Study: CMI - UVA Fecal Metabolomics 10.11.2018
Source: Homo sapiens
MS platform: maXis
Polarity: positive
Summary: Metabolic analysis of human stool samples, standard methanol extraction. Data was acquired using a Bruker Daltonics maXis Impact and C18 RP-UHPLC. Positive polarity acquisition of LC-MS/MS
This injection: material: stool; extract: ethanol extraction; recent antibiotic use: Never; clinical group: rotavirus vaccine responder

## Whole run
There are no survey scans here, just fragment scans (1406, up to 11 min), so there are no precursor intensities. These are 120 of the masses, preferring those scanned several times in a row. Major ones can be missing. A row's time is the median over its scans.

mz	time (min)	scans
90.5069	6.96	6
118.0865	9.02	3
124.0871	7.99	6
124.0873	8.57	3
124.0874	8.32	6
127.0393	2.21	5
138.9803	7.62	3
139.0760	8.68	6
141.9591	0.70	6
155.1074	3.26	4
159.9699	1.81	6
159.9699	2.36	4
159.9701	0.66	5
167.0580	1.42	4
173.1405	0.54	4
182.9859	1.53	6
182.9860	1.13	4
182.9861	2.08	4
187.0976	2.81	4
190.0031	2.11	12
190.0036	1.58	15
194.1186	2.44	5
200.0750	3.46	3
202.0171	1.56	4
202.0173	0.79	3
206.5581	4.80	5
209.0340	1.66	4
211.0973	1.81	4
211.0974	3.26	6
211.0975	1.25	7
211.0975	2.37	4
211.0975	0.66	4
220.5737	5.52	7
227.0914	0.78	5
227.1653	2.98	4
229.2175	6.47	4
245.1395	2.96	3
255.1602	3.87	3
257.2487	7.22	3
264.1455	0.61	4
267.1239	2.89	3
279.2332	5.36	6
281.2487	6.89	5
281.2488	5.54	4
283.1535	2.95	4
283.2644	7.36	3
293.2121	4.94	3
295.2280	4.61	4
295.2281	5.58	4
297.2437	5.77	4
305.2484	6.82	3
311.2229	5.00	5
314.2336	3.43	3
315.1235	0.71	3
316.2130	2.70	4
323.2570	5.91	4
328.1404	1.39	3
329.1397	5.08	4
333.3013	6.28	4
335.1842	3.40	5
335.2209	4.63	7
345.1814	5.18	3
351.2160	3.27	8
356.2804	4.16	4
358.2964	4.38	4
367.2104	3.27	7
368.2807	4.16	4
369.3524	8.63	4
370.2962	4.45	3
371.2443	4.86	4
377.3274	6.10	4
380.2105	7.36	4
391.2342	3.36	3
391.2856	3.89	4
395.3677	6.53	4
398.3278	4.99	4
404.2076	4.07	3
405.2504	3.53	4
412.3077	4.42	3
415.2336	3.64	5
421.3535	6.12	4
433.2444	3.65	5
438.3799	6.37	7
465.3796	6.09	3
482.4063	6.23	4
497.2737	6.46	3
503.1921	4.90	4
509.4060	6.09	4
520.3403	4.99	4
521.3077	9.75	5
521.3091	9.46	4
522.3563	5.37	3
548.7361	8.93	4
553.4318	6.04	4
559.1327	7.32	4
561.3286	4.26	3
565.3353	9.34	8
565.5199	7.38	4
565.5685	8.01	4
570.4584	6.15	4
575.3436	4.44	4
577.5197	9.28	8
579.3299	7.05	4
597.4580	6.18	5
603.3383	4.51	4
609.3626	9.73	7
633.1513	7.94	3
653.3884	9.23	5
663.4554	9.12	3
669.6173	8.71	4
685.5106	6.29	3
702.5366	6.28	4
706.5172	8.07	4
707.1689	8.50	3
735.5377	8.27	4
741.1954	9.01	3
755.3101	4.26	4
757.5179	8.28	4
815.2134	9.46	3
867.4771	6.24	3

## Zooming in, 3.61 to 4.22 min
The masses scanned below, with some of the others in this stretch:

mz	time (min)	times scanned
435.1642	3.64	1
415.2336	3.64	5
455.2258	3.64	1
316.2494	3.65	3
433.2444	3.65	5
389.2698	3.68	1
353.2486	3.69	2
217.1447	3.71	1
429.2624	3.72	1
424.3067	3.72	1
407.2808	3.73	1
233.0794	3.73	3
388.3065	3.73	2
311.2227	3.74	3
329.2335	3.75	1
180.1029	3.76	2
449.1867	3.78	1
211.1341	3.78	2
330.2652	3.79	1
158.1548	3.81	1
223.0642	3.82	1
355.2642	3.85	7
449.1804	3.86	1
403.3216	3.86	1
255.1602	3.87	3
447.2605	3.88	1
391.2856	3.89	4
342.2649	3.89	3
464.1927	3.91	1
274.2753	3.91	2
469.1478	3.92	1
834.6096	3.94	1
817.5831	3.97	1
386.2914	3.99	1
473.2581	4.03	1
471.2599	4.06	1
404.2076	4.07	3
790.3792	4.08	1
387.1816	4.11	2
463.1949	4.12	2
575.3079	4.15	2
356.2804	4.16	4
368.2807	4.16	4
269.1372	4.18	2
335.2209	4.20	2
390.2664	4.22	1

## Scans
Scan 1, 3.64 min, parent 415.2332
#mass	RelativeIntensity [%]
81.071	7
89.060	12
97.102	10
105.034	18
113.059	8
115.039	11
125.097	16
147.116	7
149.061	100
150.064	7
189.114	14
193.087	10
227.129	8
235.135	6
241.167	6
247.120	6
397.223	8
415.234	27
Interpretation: Best ion formula, uncertain: C21H35O8+. A better scan would help confirm this. Confidence 0.69.
Fragment ions: 81.071 C6H9+ | 89.060 C4H9O2+ | 97.102 C7H13+ | 105.034 C7H5O+ | 115.039 C5H7O3+ | 125.097 C8H13O+ | 149.061 C9H9O2+ | 193.087 C11H13O3+ | 227.129 C12H19O4+ | 397.223 C21H33O7+ | 415.234 C21H35O8+ precursor

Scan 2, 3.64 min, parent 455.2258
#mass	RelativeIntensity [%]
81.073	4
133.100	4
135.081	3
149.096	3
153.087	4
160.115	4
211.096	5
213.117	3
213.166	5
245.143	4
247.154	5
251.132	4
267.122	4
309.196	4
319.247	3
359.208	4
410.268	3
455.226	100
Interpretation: Best ion formula, uncertain: C21H36NaO9+. A better scan would help confirm this.

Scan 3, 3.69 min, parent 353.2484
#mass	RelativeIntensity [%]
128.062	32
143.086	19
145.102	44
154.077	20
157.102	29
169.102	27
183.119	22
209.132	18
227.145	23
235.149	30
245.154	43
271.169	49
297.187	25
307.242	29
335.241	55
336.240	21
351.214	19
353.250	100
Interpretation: The ion is C24H33O2+. May be an in-source fragment. Confidence 1.00.
Fragment ions: 128.062 C10H8+• | 143.086 C11H11+ | 145.102 C11H13+ | 157.102 C12H13+ | 169.102 C13H13+ | 227.145 C16H19O+ | 235.149 C18H19+ | 245.154 C16H21O2+ | 271.169 C18H23O2+ | 297.187 C20H25O2+ | 307.242 C23H31+ | 353.250 C24H33O2+ precursor

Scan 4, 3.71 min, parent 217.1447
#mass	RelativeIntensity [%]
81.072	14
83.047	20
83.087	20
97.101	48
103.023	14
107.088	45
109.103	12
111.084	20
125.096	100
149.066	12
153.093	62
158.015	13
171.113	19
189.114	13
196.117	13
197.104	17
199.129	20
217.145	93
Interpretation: The ion is C11H21O4+. Some main peaks are unassigned, so the spectrum may be mixed.

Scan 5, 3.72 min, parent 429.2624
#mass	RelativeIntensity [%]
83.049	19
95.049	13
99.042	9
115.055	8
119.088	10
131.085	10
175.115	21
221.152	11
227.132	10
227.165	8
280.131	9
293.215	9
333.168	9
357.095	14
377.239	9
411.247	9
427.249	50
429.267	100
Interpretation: By mass alone: 115.055 C9H7+.

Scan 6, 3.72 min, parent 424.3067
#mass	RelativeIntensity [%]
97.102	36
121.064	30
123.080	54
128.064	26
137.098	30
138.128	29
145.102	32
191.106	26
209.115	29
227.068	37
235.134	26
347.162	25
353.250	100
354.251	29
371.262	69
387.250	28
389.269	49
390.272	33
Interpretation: Precursor loses H2O + NH3 to 389.269. By mass alone: 145.102 C11H13+, 138.128 C9H16N+, 97.102 C7H13+.

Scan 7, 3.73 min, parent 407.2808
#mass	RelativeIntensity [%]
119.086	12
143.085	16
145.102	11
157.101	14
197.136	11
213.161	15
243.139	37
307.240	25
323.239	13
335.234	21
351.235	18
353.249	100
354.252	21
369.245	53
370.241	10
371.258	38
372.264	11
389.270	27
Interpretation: Tentatively 3-alpha-7-beta-12-keto, CC(CCC(=O)O)C1CCC2C3C(O)CC4CC(O)CCC4(C)C3CC(=O)C12C (C24H38O5, [M+H]+). Confidence 0.55. Class: Steroids and steroid derivatives.
Fragment ions: 119.086 C9H11+ | 143.085 C11H11+ | 145.102 C11H13+ | 157.101 C12H13+ | 323.239 C23H31O+ | 353.249 C24H33O2+ | 371.258 C24H35O3+ | 389.270 C24H37O4+
Structure candidates for C24H38O5 [M+H]+, most likely first: 3-alpha-7-beta-12-keto, CC(CCC(=O)O)C1CCC2C3C(O)CC4CC(O)CCC4(C)C3CC(=O)C12C (0.55) | 3alpha,12beta-Dihydroxy-11-oxo-5beta-cholan-24-oic Acid, CC(CCC(=O)O)C1CCC2C3CCC4CC(O)CCC4(C)C3C(=O)C(O)C12C (0.05) | CC(CCC(=O)O)C1CC(=O)C2C3CCC4CC(O)CCC4(C)C3CC(O)C12C (0.04) | something else (0.36)

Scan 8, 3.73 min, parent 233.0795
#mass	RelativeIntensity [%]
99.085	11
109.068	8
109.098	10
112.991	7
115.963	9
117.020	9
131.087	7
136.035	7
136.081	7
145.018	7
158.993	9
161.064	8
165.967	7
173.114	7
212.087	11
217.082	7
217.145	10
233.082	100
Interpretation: By mass alone: 117.020 C4H5O4+.

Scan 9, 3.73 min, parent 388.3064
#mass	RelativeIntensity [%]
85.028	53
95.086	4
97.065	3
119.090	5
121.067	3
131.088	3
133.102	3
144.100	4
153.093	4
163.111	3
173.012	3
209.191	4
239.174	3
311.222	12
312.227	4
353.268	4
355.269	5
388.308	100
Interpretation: The ion is C21H42NO5+. A better scan would help confirm this. Confidence 0.94.
Fragment ions: 85.028 C4H5O2+ | 95.086 C7H11+ | 97.065 C6H9O+ | 133.102 C10H13+ | 209.191 C14H25O+ | 311.222 C18H31O4+ | 388.308 C21H42NO5+ precursor

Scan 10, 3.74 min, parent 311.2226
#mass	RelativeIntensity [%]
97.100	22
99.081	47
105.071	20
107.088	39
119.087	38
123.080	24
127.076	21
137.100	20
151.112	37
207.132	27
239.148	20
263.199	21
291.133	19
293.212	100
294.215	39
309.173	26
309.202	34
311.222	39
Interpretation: Ion C18H31O4+, likely [M+H]+ of C18H30O4; structure open. Some main peaks are unassigned, so the spectrum may be mixed.

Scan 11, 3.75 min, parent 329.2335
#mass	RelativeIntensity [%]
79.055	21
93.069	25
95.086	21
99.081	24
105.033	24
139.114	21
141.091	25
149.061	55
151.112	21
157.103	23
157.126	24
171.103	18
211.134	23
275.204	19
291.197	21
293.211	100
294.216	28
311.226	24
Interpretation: Ion C18H33O5+, likely [M+H]+ of C18H32O5; structure open. Confidence 0.81.
Fragment ions: 79.055 C6H7+ | 95.086 C7H11+ | 99.081 C6H11O+ | 141.091 C8H13O2+ | 149.061 C9H9O2+ | 151.112 C10H15O+ | 171.103 C9H15O3+ | 211.134 C12H19O3+ | 293.211 C18H29O3+

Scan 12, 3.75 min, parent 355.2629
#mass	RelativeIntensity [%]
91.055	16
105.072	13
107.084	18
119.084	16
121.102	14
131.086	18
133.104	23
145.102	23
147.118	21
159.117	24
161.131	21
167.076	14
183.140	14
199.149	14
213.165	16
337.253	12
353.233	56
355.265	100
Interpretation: The ion is C24H35O2+. A better scan would help confirm this.

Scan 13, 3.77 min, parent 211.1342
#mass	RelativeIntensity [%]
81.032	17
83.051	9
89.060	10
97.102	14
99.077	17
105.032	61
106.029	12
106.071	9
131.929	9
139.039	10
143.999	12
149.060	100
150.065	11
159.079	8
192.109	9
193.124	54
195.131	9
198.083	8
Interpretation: The ion is C12H19O3+. Confidence 0.96.
Fragment ions: 97.102 C7H13+ | 139.039 C7H7O3+ | 149.060 C9H9O2+ | 193.124 C12H17O2+

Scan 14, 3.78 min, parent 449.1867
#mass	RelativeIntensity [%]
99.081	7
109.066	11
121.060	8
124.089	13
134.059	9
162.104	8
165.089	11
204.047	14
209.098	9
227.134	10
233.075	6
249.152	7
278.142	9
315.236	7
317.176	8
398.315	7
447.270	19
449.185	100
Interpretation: Ion C21H29N4O5S+, likely [M+H]+ of C21H28N4O5S; structure open. A better scan would help confirm this. Confidence 0.75.
Fragment ions: 99.081 C6H11O+ | 109.066 C7H9O+ | 134.059 C6H6N4+• | 162.104 C9H12N3+ | 204.047 C9H8N4S+• | 209.098 C15H13O+ | 227.134 C10H19N4S+ | 233.075 C12H13N2OS+ | 449.185 C21H29N4O5S+ precursor

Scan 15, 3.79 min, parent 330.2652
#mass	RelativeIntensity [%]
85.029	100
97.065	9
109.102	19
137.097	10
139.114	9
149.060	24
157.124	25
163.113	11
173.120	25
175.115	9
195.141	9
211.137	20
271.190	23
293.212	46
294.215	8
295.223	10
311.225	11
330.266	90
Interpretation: Ion C18H36NO4+, likely [M+H]+ of C18H35NO4; structure open. Confidence 0.79. Class: Fatty Acyls.
Fragment ions: 85.029 C4H5O2+ | 97.065 C6H9O+ | 109.102 C8H13+ | 137.097 C9H13O+ | 149.060 C9H9O2+ | 157.124 C9H17O2+ | 163.113 C11H15O+ | 173.120 C12H15N+• | 271.190 C15H27O4+ | 330.266 C18H36NO4+ precursor

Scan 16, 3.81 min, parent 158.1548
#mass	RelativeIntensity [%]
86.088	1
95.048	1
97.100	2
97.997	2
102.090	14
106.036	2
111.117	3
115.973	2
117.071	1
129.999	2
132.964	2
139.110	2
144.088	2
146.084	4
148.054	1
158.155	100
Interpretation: Best ion formula, uncertain: C9H20NO+.

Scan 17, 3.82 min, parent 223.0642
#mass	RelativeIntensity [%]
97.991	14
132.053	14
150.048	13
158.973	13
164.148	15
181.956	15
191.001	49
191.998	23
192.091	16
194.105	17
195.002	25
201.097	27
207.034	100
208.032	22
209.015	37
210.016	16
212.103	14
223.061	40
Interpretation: Best ion formula, uncertain: C9H19S3+. A better scan would help confirm this. Some main peaks are unassigned, so the spectrum may be mixed.

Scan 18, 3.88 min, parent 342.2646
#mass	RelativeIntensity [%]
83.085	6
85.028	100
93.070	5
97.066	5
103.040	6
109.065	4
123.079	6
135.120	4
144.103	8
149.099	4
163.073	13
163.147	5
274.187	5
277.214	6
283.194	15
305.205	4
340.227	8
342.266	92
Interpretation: The ion is C19H36NO4+. Confidence 0.96. Class: Fatty Acyls.
Fragment ions: 83.085 C6H11+ | 85.028 C4H5O2+ | 93.070 C7H9+ | 97.066 C6H9O+ | 103.040 C4H7O3+ | 109.065 C7H9O+ | 144.103 C7H14NO2+ | 342.266 C19H36NO4+ precursor

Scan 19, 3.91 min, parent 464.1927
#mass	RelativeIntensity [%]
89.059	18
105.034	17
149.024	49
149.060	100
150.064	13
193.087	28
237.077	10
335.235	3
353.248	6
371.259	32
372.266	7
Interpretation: Ion C23H30NO9+, likely [M+NH4]+ of C23H26O9; structure open. Confidence 0.96. Class: Benzene and substituted derivatives.
Fragment ions: 89.059 C4H9O2+ | 105.034 C7H5O+ | 149.024 C8H5O3+ | 149.060 C9H9O2+ | 193.087 C11H13O3+ | 237.077 C12H13O5+
Structure candidates for C23H26O9 [M+NH4]+, most likely first: O=C(OCCOCCOC(=O)c1ccccc1C(=O)OCCOCCO)c1ccccc1 (in silico) (0.23) | something else (0.77)

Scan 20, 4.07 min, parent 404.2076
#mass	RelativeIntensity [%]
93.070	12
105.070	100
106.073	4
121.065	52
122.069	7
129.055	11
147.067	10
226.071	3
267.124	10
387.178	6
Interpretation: Ion C22H30NO6+, likely [M+NH4]+ of C22H26O6; structure open. Confidence 0.95.
Fragment ions: 93.070 C7H9+ | 105.070 C8H9+ | 121.065 C8H9O+ | 129.055 C6H9O3+ | 267.124 C14H19O5+
Structure candidates for C22H26O6 [M+NH4]+, most likely first: Cc1ccc(C2OC3COC(c4ccc(C)cc4)OC3C(C(O)CO)O2)cc1 (0.47) | Cc1ccc(C2OCC(C(O)C(O)C3COC(c4ccc(C)cc4)O3)O2)cc1 (0.09) | Cc1ccccc1C1OC2COC(c3ccccc3C)OC2C(C(O)CO)O1 (0.04) | Cc1ccc(C2OCC(C3OC(c4ccc(C)cc4)OC3C(O)CO)O2)cc1 (0.03) | something else (0.37)

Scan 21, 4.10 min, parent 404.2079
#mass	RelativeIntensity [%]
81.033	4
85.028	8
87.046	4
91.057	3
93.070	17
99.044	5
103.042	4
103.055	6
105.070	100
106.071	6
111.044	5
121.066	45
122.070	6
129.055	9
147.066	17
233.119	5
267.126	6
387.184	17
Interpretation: Ion C22H30NO6+, likely [M+NH4]+ of C22H26O6; structure open. Confidence 0.94.
Fragment ions: 85.028 C4H5O2+ | 93.070 C7H9+ | 99.044 C5H7O2+ | 103.055 C8H7+ | 105.070 C8H9+ | 111.044 C6H7O2+ | 121.066 C8H9O+ | 129.055 C6H9O3+ | 147.066 C6H11O4+ | 233.119 C14H17O3+ | 387.184 C22H27O6+
Structure candidates for C22H26O6 [M+NH4]+, most likely first: Cc1ccc(C2OC3COC(c4ccc(C)cc4)OC3C(C(O)CO)O2)cc1 (0.46) | Cc1ccc(C2OCC(C(O)C(O)C3COC(c4ccc(C)cc4)O3)O2)cc1 (0.08) | Cc1ccccc1C1OC2COC(c3ccccc3C)OC2C(C(O)CO)O1 (0.05) | Cc1ccc(C2OCC(C3OC(c4ccc(C)cc4)OC3C(O)CO)O2)cc1 (0.05) | something else (0.36)

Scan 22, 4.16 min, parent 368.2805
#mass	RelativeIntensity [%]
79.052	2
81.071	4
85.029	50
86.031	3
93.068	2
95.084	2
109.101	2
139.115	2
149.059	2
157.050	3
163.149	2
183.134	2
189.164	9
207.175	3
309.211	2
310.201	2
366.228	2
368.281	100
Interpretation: The ion is C21H38NO4+. Confidence 1.00.
Fragment ions: 81.071 C6H9+ | 85.029 C4H5O2+ | 157.050 C7H9O4+ | 189.164 C14H21+ | 207.175 C14H23O+ | 368.281 C21H38NO4+ precursor

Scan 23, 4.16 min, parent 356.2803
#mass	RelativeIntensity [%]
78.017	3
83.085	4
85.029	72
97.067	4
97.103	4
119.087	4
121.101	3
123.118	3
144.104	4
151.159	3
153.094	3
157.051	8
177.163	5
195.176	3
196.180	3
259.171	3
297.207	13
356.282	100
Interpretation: acylcarnitine; CAR 13:1; C20H37NO4; [M+H]+.
Fragment ions: 83.085 C6H11+ | 85.029 C4H5O2+ | 121.101 C9H13+ | 123.118 C9H15+ | 157.051 C7H9O4+ | 195.176 C13H23O+ | 297.207 C17H29O4+ | 356.282 C20H38NO4+ precursor

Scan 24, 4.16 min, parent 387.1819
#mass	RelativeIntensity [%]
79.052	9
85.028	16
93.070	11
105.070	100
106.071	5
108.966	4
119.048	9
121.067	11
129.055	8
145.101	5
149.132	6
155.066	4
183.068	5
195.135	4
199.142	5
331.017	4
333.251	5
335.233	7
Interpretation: Comes out with scan 20, and together they fit one molecule, C22H26O6, as [M+NH4]+ there and [M+H]+ here. Tentatively Cc1ccc(C2OC3COC(c4ccc(C)cc4)OC3C(C(O)CO)O2)cc1 (C22H26O6, [M+H]+). Confidence 0.68.
Fragment ions: 85.028 C4H5O2+ | 93.070 C7H9+ | 105.070 C8H9+ | 129.055 C6H9O3+ | 149.132 C11H17+
Structure candidates for C22H26O6 [M+H]+, most likely first: Cc1ccc(C2OC3COC(c4ccc(C)cc4)OC3C(C(O)CO)O2)cc1 (0.68) | Cc1cccc(C2OC3COC(c4cccc(C)c4)OC3C(C(O)CO)O2)c1 (0.07) | Cc1ccc(C2OC3COC(c4ccccc4C)OC3C(C(O)CO)O2)cc1 (0.04) | something else (0.21)

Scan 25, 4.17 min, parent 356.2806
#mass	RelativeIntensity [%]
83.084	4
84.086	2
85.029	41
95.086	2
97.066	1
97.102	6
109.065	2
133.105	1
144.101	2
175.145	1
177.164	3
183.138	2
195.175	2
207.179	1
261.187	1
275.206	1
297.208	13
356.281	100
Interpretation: acylcarnitine; CAR 13:1; C20H37NO4; [M+H]+. Double-bond position and branching are not determined.
Fragment ions: 85.029 C4H5O2+ | 97.102 C7H13+ | 177.164 C13H21+ | 195.175 C13H23O+ | 297.208 C17H29O4+ | 356.281 C20H38NO4+ precursor

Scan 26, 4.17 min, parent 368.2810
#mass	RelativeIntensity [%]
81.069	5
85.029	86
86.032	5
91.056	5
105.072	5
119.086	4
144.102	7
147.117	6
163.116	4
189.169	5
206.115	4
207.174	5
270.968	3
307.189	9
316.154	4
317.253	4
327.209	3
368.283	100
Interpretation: The ion is C21H38NO4+. Confidence 0.98. Class: Fatty Acyls.
Fragment ions: 85.029 C4H5O2+ | 119.086 C9H11+ | 144.102 C7H14NO2+ | 147.117 C11H15+ | 368.283 C21H38NO4+ precursor

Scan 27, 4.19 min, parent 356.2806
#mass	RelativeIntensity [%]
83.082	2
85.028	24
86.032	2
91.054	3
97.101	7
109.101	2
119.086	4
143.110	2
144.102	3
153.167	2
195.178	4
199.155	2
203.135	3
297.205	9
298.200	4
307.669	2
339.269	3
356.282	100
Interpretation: Level 3: CAR 13:1 | C20H37NO4 | [M+H]+. Double-bond position and branching are not determined.
Fragment ions: 85.028 C4H5O2+ | 91.054 C7H7+ | 97.101 C7H13+ | 109.101 C8H13+ | 119.086 C9H11+ | 144.102 C7H14NO2+

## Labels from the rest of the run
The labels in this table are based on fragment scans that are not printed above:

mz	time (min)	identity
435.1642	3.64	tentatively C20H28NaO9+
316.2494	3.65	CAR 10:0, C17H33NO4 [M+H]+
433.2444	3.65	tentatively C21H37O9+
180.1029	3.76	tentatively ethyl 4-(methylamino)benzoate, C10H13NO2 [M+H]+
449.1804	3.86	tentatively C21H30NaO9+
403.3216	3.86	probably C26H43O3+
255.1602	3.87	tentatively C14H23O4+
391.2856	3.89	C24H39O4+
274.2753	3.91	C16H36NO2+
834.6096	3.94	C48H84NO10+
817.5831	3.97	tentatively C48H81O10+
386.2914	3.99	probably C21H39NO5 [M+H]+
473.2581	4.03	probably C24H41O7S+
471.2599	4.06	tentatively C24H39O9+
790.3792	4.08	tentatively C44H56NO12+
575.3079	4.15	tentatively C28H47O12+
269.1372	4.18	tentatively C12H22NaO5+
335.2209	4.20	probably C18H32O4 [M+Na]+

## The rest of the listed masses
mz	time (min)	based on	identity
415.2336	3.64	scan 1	tentatively C21H35O8+
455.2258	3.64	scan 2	tentatively C21H36NaO9+
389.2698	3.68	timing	probably [M+H-H2O]+ of the molecule that gives 407.2808 (tentatively 3-alpha-7-beta-12-keto)
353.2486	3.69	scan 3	C24H33O2+
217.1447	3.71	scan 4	probably C11H21O4+ (the spectrum may be mixed)
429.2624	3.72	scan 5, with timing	probably [M+Na]+ of the molecule that gives 407.2808 (tentatively 3-alpha-7-beta-12-keto)
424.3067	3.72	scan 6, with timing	probably [M+NH4]+ of the molecule that gives 407.2808 (tentatively 3-alpha-7-beta-12-keto)
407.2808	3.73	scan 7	tentatively 3-alpha-7-beta-12-keto, C24H38O5 [M+H]+
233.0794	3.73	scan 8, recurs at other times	unknown (perhaps background, or a peak's tail)
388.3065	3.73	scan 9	probably C21H42NO5+
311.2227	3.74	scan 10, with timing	probably [M+H-H2O]+ of the molecule that gives 329.2335 (C18H32O5)
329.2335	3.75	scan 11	probably C18H32O5 [M+H]+
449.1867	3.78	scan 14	probably C21H28N4O5S [M+H]+
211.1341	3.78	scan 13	C12H19O3+
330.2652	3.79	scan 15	probably C18H35NO4 [M+H]+
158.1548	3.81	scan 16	tentatively C9H20NO+
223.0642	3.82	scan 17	tentatively C9H19S3+ (the spectrum may be mixed)
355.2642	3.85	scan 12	probably C24H35O2+
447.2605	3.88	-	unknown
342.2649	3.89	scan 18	C19H36NO4+
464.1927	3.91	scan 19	probably C23H26O9 [M+NH4]+
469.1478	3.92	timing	probably [M+Na]+ of the molecule that gives 464.1927 (C23H26O9)
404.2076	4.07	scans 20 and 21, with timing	probably [M+NH4]+ of the molecule that gives 387.1816 (C22H26O6)
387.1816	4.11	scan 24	tentatively Cc1ccc(C2OC3COC(c4ccc(C)cc4)OC3C(C(O)CO)O2)cc1, C22H26O6 [M+H]+
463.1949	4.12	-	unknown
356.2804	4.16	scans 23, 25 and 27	CAR 13:1, C20H37NO4 [M+H]+
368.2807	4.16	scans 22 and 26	C21H38NO4+
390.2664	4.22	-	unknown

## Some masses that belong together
- At 3.73 min, 4 masses probably come from one molecule, tentatively 3-alpha-7-beta-12-keto (C24H38O5): 407.2808 [M+H]+, 429.2624 [M+Na]+, 424.3067 [M+NH4]+ and 389.2698 [M+H-H2O]+.
- At 3.75 min, 2 masses probably come from one molecule, C18H32O5: 329.2335 [M+H]+ and 311.2227 [M+H-H2O]+.
- At 3.91 min, 2 masses probably come from one molecule, C23H26O9: 464.1927 [M+NH4]+ and 469.1478 [M+Na]+.
- At 4.11 min, 2 masses probably come from one molecule, tentatively Cc1ccc(C2OC3COC(c4ccc(C)cc4)OC3C(C(O)CO)O2)cc1 (C22H26O6): 387.1816 [M+H]+ and 404.2076 [M+NH4]+.